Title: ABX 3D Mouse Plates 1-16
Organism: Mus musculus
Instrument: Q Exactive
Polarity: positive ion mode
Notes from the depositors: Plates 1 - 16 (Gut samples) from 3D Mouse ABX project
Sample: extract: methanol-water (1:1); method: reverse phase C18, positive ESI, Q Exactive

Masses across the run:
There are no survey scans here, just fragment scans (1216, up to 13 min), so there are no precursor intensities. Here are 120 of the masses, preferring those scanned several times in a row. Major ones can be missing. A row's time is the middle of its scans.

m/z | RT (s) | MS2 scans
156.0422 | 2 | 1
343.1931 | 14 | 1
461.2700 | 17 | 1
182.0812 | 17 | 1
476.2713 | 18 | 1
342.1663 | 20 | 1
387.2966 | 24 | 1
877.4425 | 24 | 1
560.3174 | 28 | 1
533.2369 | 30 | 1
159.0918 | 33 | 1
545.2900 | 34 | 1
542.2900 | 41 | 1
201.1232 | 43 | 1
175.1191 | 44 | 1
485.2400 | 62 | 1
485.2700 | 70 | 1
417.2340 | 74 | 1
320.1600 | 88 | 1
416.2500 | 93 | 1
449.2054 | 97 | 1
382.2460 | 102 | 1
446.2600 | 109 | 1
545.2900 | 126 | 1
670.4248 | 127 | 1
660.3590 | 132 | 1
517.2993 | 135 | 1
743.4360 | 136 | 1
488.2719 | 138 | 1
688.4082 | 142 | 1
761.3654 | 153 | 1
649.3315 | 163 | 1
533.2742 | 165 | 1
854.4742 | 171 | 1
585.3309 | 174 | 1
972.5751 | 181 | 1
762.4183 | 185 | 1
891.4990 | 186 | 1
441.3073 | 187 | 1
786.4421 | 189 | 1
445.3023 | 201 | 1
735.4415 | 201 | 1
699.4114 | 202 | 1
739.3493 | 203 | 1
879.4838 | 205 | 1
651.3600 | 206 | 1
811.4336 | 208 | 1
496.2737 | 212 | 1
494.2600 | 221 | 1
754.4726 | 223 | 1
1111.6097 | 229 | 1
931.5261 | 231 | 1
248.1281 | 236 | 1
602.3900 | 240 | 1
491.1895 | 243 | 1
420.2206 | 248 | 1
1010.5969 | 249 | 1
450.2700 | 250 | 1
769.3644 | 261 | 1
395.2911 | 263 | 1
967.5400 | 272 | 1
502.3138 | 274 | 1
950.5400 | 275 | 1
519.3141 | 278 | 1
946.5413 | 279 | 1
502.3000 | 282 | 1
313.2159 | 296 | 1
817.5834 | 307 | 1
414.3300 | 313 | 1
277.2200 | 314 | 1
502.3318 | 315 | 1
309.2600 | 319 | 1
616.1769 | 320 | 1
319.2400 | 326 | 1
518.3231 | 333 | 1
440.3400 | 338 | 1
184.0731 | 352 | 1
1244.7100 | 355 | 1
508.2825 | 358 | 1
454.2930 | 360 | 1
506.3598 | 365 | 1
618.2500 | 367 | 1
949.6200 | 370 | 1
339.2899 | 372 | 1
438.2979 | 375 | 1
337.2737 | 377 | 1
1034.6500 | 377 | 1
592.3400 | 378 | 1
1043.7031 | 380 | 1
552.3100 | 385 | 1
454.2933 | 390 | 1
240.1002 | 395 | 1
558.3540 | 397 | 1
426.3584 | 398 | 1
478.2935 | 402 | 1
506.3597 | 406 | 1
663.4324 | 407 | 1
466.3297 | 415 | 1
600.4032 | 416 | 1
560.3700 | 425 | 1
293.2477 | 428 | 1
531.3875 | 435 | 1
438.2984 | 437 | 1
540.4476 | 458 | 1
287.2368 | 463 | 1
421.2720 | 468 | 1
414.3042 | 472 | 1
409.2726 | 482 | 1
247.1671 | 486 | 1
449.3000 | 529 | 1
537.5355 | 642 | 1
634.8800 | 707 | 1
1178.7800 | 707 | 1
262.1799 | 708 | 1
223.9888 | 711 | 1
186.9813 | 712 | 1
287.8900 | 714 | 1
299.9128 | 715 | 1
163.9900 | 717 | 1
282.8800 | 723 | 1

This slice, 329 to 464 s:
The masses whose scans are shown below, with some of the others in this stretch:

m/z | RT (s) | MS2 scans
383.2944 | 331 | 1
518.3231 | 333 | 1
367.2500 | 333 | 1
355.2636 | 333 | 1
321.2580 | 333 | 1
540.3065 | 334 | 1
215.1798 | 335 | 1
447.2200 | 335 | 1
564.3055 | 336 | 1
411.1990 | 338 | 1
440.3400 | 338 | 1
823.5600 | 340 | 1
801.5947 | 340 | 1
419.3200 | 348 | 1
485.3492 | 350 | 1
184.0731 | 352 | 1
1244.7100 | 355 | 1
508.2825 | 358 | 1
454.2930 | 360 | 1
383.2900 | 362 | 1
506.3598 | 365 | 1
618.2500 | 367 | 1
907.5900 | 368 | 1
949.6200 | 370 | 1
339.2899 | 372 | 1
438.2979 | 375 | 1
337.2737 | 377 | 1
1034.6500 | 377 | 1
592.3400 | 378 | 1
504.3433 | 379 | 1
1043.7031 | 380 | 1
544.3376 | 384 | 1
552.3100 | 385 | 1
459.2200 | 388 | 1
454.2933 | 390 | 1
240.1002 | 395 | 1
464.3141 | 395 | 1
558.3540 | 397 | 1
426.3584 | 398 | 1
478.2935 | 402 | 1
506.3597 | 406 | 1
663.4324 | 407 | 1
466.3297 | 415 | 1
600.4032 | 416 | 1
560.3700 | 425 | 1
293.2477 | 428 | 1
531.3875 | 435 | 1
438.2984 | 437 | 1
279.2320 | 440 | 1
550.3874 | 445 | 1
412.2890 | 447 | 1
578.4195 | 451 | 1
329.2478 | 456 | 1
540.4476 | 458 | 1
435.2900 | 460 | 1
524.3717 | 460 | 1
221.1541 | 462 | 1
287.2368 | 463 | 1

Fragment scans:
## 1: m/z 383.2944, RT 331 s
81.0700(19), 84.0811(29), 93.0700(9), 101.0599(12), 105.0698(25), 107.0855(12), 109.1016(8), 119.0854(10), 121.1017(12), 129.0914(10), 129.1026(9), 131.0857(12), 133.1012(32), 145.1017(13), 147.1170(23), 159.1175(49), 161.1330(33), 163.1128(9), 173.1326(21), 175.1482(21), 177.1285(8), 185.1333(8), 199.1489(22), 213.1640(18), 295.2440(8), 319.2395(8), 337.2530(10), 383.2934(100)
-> Neutral losses: C2H6O to 337.2530. Low-mass fragments fit 173.1326 C13H17+, 163.1128 C11H15O+, 161.1330 C12H17+, 159.1175 C12H15+, 147.1170 C11H15+, 145.1017 C11H13+, 133.1012 C10H13+, 131.0857 C10H11+, 121.1017 C9H13+, 119.0854 C9H11+, 109.1016 C8H13+, 107.0855 C8H11+, 105.0698 C8H9+, 101.0599 C5H9O2+, 93.0700 C7H9+, 84.0811 C5H10N+, 81.0700 C6H9+.

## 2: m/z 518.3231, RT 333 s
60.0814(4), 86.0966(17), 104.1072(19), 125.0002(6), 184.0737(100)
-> LPC 18:3, C26H48NO7P, [M+H]+; lysophosphatidylcholine by its class-specific fragments.
Peak formulas, by exact mass:
  184.0737 C5H15NO4P+
  125.0002 C2H6O4P+
  104.1072 C5H14NO+
  86.0966 C5H12N+

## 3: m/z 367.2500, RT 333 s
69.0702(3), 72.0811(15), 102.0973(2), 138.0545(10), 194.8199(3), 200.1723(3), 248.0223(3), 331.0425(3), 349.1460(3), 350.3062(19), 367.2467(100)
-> Tentative composition C21H35O5+. This scan alone may not settle the call.

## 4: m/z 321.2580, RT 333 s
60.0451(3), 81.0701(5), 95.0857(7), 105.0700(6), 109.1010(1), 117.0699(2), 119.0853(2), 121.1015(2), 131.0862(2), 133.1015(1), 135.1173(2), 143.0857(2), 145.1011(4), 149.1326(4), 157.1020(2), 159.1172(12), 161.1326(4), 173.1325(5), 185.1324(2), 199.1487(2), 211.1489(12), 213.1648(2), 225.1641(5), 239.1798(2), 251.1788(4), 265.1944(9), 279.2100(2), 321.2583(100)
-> Tentative composition C24H33+. This scan alone may not settle the call.
Peak formulas, by exact mass:
  321.2583 C24H33+ precursor
  279.2100 C21H27+ loss of C3H6
  265.1944 C20H25+ loss of C4H8
  251.1788 C19H23+ loss of C5H10
  239.1798 C18H23+ loss of C6H10
  225.1641 C17H21+ loss of C7H12
  213.1648 C16H21+ loss of C8H12
  211.1489 C16H19+ loss of C8H14
  199.1487 C15H19+ loss of C9H14
  185.1324 C14H17+ loss of C10H16
  173.1325 C13H17+ loss of C11H16
  161.1326 C12H17+ loss of C12H16
  159.1172 C12H15+ loss of C12H18
  157.1020 C12H13+ loss of C12H20
  149.1326 C11H17+ loss of C13H16
  145.1011 C11H13+ loss of C13H20
  143.0857 C11H11+ loss of C13H22
  135.1173 C10H15+ loss of C14H18
  133.1015 C10H13+ loss of C14H20
  131.0862 C10H11+ loss of C14H22
  121.1015 C9H13+
  119.0853 C9H11+
  117.0699 C9H9+
  109.1010 C8H13+
  105.0700 C8H9+
  95.0857 C7H11+
  81.0701 C6H9+
Possible structures for C24H36O2 [M+H-2H2O]+ (probability):
  26% CC12CCC(O)CC1=CC(O)C1C2CCC2(C)C(C3=CCCC3)CCC12
  5% CC#CC(C)(O)C1CCC2C3CC=C4CC(O)CCC4(C)C3CCC21C
  5% CC12CCC(C3=CCCC3)CC1=CC(O)C1C2CCC2(C)C(O)CCC12
  3% C=CCC1(O)CC2C3CC=C4CC(O)CCC4(C)C3CCC2(C)C1=CC
  61% other

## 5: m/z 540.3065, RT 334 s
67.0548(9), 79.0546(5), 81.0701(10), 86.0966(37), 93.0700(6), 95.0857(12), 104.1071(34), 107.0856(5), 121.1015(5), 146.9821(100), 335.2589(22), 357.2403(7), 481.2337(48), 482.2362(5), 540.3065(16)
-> Comes out with scan 2, and the two masses fit one molecule, C26H48NO7P, as [M+H]+ there and [M+Na]+ here. Tentatively the lipid LPC 18:3 (C26H48NO7P, [M+Na]+).
Peak formulas, by exact mass:
  540.3065 C26H48NNaO7P+ precursor
  481.2337 C23H39NaO7P+ loss of C3H9N
  335.2589 C21H35O3+
  146.9821 C2H5NaO4P+
  121.1015 C9H13+
  107.0856 C8H11+
  104.1071 C5H14NO+
  95.0857 C7H11+
  93.0700 C7H9+
  86.0966 C5H12N+
  81.0701 C6H9+
  79.0546 C6H7+
  67.0548 C5H7+

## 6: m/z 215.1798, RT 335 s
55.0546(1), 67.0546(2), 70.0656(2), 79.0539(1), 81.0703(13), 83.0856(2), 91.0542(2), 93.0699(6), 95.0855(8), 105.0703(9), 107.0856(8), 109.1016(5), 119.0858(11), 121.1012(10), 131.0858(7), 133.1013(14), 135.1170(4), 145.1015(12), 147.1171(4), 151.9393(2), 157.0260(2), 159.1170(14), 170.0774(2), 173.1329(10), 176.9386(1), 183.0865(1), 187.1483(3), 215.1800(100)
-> Neutral losses: C2H4 to 187.1483, C3H6 to 173.1329, C4H8 to 159.1170, C5H8 to 147.1171. Low-mass fragments fit 173.1329 C13H17+, 159.1170 C12H15+, 147.1171 C11H15+, 145.1015 C11H13+, 135.1170 C10H15+, 133.1013 C10H13+, 131.0858 C10H11+, 121.1012 C9H13+, 119.0858 C9H11+, 109.1016 C8H13+, 107.0856 C8H11+, 105.0703 C8H9+, 95.0855 C7H11+, 93.0699 C7H9+, 91.0542 C7H7+, 83.0856 C6H11+, 81.0703 C6H9+, 79.0539 C6H7+, 67.0546 C5H7+, 55.0546 C4H7+.

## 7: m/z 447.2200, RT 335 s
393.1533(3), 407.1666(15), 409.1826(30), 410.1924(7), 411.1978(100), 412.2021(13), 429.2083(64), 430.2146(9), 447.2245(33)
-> Tentative composition C26H28FN4O2+. This scan alone may not settle the call.
Peak formulas, by exact mass:
  447.2245 C26H28FN4O2+ precursor
  429.2083 C26H26FN4O+ loss of H2O
  411.1978 C26H24FN4+ loss of 2 H2O

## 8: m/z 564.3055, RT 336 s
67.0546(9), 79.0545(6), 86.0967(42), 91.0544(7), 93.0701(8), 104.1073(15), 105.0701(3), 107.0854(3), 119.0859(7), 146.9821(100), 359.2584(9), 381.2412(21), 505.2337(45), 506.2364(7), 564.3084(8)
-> Probably LPC 20:5, C28H48NO7P, as [M+Na]+.
Peak formulas, by exact mass:
  564.3084 C28H48NNaO7P+ precursor
  505.2337 C25H39NaO7P+ loss of C3H9N
  359.2584 C23H35O3+
  146.9821 C2H5NaO4P+
  119.0859 C9H11+
  104.1073 C5H14NO+
  93.0701 C7H9+
  91.0544 C7H7+
  86.0967 C5H12N+
  79.0545 C6H7+
  67.0546 C5H7+

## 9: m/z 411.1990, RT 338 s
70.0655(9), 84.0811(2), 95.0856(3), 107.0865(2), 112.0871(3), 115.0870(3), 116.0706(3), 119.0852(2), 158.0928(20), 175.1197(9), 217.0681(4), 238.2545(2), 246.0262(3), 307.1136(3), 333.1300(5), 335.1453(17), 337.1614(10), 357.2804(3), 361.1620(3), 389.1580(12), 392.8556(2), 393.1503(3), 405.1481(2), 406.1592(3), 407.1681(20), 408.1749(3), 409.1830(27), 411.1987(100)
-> Low-mass fragments fit 158.0928 C6H12N3O2+, 119.0852 C9H11+, 116.0706 C5H10NO2+, 115.0870 C5H11N2O+, 112.0871 C5H10N3+, 107.0865 C8H11+, 95.0856 C7H11+, 84.0811 C5H10N+, 70.0655 C4H8N+.

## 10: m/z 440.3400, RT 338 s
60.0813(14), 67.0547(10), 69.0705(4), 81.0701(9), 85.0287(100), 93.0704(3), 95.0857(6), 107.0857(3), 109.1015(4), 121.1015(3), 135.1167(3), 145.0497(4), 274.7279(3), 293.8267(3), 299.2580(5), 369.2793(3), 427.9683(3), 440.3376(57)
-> Probably CAR 18:2;O, C25H45NO5, as [M+H]+.
Peak formulas, by exact mass:
  440.3376 C25H46NO5+ precursor
  299.2580 C18H35O3+ loss of C7H11NO2
  145.0497 C6H9O4+
  109.1015 C8H13+
  95.0857 C7H11+
  85.0287 C4H5O2+
  81.0701 C6H9+
  67.0547 C5H7+
  60.0813 C3H10N+

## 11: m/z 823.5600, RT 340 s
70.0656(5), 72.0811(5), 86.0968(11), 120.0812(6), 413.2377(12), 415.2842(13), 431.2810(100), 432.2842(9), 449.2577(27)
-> Low-mass fragments fit 120.0812 C8H10N+, 86.0968 C5H12N+, 72.0811 C4H10N+, 70.0656 C4H8N+.

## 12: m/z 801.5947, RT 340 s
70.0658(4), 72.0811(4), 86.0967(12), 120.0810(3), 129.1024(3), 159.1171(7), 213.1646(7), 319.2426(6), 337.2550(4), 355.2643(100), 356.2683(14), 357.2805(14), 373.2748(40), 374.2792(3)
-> Low-mass fragments fit 159.1171 C12H15+, 86.0967 C5H12N+.

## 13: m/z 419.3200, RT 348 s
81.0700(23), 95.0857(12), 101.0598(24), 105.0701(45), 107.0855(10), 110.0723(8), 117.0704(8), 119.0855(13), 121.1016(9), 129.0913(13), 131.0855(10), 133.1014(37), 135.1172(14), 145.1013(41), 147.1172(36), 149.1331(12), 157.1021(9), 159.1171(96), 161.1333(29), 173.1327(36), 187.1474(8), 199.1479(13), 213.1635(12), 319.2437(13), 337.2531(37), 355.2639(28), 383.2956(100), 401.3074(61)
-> Low-mass fragments fit 173.1327 C13H17+, 161.1333 C12H17+, 159.1171 C12H15+, 157.1021 C12H13+, 149.1331 C11H17+, 147.1172 C11H15+, 145.1013 C11H13+, 135.1172 C10H15+, 133.1014 C10H13+, 131.0855 C10H11+, 121.1016 C9H13+, 119.0855 C9H11+, 117.0704 C9H9+, 107.0855 C8H11+, 105.0701 C8H9+, 101.0598 C5H9O2+, 95.0857 C7H11+, 81.0700 C6H9+.

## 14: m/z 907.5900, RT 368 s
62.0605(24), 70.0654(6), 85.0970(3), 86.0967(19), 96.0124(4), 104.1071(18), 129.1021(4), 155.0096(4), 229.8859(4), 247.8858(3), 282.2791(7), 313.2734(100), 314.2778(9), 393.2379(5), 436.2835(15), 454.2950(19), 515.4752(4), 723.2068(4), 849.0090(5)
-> Low-mass fragments fit 104.1071 C5H14NO+, 86.0967 C5H12N+, 70.0654 C4H8N+, 62.0605 C2H8NO+.

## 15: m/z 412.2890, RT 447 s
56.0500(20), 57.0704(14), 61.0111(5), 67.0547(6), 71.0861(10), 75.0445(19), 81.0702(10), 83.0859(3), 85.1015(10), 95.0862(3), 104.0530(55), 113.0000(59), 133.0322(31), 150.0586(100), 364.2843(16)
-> C23H42NO3S+; most likely C23H41NO3S as [M+H]+. No structure assigned. Likely class: Carboxylic acids and derivatives.
Peak formulas, by exact mass:
  364.2843 C22H38NO3+ loss of CH4S
  150.0586 C5H12NO2S+
  133.0322 C5H9O2S+
  104.0530 C4H10NS+
  85.1015 C6H13+
  81.0702 C6H9+
  75.0445 C3H7O2+
  71.0861 C5H11+
  67.0547 C5H7+
  61.0111 C2H5S+
  57.0704 C4H9+
  56.0500 C3H6N+

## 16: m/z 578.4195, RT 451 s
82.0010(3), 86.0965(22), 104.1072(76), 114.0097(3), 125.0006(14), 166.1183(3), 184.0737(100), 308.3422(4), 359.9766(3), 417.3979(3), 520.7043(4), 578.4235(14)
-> [M+H]+ of LPC 22:1, C30H60NO7P (rule-based lipid annotation).
Peak formulas, by exact mass:
  578.4235 C30H61NO7P+ precursor
  184.0737 C5H15NO4P+
  125.0006 C2H6O4P+
  104.1072 C5H14NO+
  86.0965 C5H12N+

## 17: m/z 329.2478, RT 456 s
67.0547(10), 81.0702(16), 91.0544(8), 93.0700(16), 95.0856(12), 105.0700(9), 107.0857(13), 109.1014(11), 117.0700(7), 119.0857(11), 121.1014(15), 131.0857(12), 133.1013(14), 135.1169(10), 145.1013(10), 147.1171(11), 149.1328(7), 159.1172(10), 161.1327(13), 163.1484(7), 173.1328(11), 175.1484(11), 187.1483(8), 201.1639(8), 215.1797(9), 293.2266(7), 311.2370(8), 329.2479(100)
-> Composition C22H33O2+; not identified further. Likely class: Fatty Acyls.
Peak formulas, by exact mass:
  329.2479 C22H33O2+ precursor
  311.2370 C22H31O+ loss of H2O
  293.2266 C22H29+ loss of 2 H2O
  215.1797 C16H23+ loss of C6H10O2
  201.1639 C15H21+ loss of C7H12O2
  187.1483 C14H19+ loss of C8H14O2
  175.1484 C13H19+ loss of C9H14O2
  173.1328 C13H17+ loss of C9H16O2
  163.1484 C12H19+ loss of C10H14O2
  161.1327 C12H17+ loss of C10H16O2
  159.1172 C12H15+ loss of C10H18O2
  149.1328 C11H17+ loss of C11H16O2
  147.1171 C11H15+ loss of C11H18O2
  145.1013 C11H13+ loss of C11H20O2
  135.1169 C10H15+ loss of C12H18O2
  133.1013 C10H13+ loss of C12H20O2
  131.0857 C10H11+ loss of C12H22O2
  121.1014 C9H13+
  119.0857 C9H11+
  117.0700 C9H9+
  109.1014 C8H13+
  107.0857 C8H11+
  105.0700 C8H9+
  95.0856 C7H11+
  93.0700 C7H9+
  91.0544 C7H7+
  81.0702 C6H9+
  67.0547 C5H7+

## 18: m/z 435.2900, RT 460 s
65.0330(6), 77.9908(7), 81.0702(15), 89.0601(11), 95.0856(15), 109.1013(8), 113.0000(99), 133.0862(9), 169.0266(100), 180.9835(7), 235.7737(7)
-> C22H44O6P+; most likely C22H43O6P as [M+H]+. No structure assigned.
Peak formulas, by exact mass:
  169.0266 C4H10O5P+
  113.0000 CH6O4P+
  109.1013 C8H13+
  95.0856 C7H11+
  81.0702 C6H9+
Possible structures for C22H43O6P [M+H]+ (probability):
  15% CCCCCCCCC=CCCCCCCC=COCC(O)COP(=O)(O)OC (in silico)
  85% other

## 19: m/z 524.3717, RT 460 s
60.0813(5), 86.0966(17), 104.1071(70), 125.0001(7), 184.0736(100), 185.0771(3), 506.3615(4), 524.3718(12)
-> Level 3: LPC 18:0 | C26H54NO7P | [M+H]+.
Peak formulas, by exact mass:
  524.3718 C26H55NO7P+ precursor
  506.3615 C26H53NO6P+ loss of H2O
  184.0736 C5H15NO4P+
  125.0001 C2H6O4P+
  104.1071 C5H14NO+
  86.0966 C5H12N+
  60.0813 C3H10N+

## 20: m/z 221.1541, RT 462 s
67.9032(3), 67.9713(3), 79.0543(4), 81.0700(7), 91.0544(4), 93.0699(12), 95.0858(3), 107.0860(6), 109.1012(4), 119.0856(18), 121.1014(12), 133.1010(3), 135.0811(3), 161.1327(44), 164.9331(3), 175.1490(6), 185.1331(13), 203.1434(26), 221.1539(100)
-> C14H21O2+; most likely C14H20O2 as [M+H]+. No structure assigned.
Peak formulas, by exact mass:
  221.1539 C14H21O2+ precursor
  203.1434 C14H19O+ loss of H2O
  185.1331 C14H17+ loss of 2 H2O
  175.1490 C13H19+ loss of CH2O2
  161.1327 C12H17+ loss of C2H4O2
  135.0811 C9H11O+ loss of C5H10O
  133.1010 C10H13+ loss of C4H8O2
  121.1014 C9H13+ loss of C5H8O2
  119.0856 C9H11+ loss of C5H10O2
  109.1012 C8H13+ loss of C6H8O2
  107.0860 C8H11+ loss of C6H10O2
  95.0858 C7H11+ loss of C7H10O2
  93.0699 C7H9+ loss of C7H12O2
  91.0544 C7H7+ loss of C7H14O2
  81.0700 C6H9+ loss of C8H12O2
  79.0543 C6H7+ loss of C8H14O2

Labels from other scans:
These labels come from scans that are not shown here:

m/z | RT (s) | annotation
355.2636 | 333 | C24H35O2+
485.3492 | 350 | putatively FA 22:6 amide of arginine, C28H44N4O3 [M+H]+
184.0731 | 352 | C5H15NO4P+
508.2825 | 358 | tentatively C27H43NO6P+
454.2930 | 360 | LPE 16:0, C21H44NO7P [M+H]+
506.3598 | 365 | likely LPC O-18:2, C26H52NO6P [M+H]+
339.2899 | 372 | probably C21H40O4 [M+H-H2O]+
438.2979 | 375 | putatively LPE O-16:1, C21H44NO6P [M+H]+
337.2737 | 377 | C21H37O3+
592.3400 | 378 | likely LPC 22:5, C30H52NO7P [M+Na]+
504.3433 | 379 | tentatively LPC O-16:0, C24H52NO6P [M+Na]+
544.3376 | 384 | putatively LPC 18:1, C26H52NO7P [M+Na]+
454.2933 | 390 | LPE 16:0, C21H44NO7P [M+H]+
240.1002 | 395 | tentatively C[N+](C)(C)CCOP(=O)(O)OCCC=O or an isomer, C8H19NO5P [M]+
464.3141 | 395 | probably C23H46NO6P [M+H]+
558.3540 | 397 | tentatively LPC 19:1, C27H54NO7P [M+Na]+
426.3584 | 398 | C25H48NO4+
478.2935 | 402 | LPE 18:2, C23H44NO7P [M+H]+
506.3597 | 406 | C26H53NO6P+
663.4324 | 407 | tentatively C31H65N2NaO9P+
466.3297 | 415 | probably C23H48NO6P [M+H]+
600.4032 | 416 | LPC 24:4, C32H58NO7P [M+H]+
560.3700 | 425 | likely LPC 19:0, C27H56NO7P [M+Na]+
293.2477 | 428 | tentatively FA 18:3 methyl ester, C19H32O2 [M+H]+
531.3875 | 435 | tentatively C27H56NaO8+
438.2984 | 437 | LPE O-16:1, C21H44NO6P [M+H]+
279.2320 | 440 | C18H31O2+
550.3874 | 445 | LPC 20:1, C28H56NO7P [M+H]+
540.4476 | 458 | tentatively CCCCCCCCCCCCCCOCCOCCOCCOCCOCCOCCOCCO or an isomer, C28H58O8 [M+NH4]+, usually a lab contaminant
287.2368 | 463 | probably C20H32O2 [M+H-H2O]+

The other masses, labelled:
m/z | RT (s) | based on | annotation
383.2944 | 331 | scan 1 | unknown
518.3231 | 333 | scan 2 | LPC 18:3, C26H48NO7P [M+H]+
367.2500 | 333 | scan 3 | tentatively C21H35O5+
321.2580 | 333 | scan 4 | tentatively C24H33+
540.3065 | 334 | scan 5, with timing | probably [M+Na]+ of the molecule that gives 518.3231 (LPC 18:3)
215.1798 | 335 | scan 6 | unknown
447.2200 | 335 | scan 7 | tentatively C26H28FN4O2+
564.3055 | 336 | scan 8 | likely LPC 20:5, C28H48NO7P [M+Na]+
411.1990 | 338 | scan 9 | unknown
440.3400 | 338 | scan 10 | likely CAR 18:2;O, C25H45NO5 [M+H]+
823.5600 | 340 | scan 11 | unknown
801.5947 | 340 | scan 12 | unknown
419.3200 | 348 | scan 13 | unknown
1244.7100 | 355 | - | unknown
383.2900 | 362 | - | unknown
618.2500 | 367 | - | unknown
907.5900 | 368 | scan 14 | unknown
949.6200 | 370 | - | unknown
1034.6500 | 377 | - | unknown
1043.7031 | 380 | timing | probably [2M+H]+ of the molecule that gives 544.3376 (putatively LPC 18:1)
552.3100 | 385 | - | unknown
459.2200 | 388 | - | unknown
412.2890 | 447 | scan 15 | probably C23H41NO3S [M+H]+
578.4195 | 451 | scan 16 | LPC 22:1, C30H60NO7P [M+H]+
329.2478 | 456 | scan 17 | C22H33O2+
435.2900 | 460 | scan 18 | probably C22H43O6P [M+H]+
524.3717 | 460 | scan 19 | LPC 18:0, C26H54NO7P [M+H]+
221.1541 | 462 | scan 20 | probably C14H20O2 [M+H]+

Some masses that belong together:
- At 333 s, 2 masses probably come from one molecule, LPC 18:3 (C26H48NO7P): 518.3231 [M+H]+ and 540.3065 [M+Na]+.
- At 384 s, 2 masses probably come from one molecule, putatively LPC 18:1 (C26H52NO7P): 544.3376 [M+Na]+ and 1043.7031 [2M+H]+.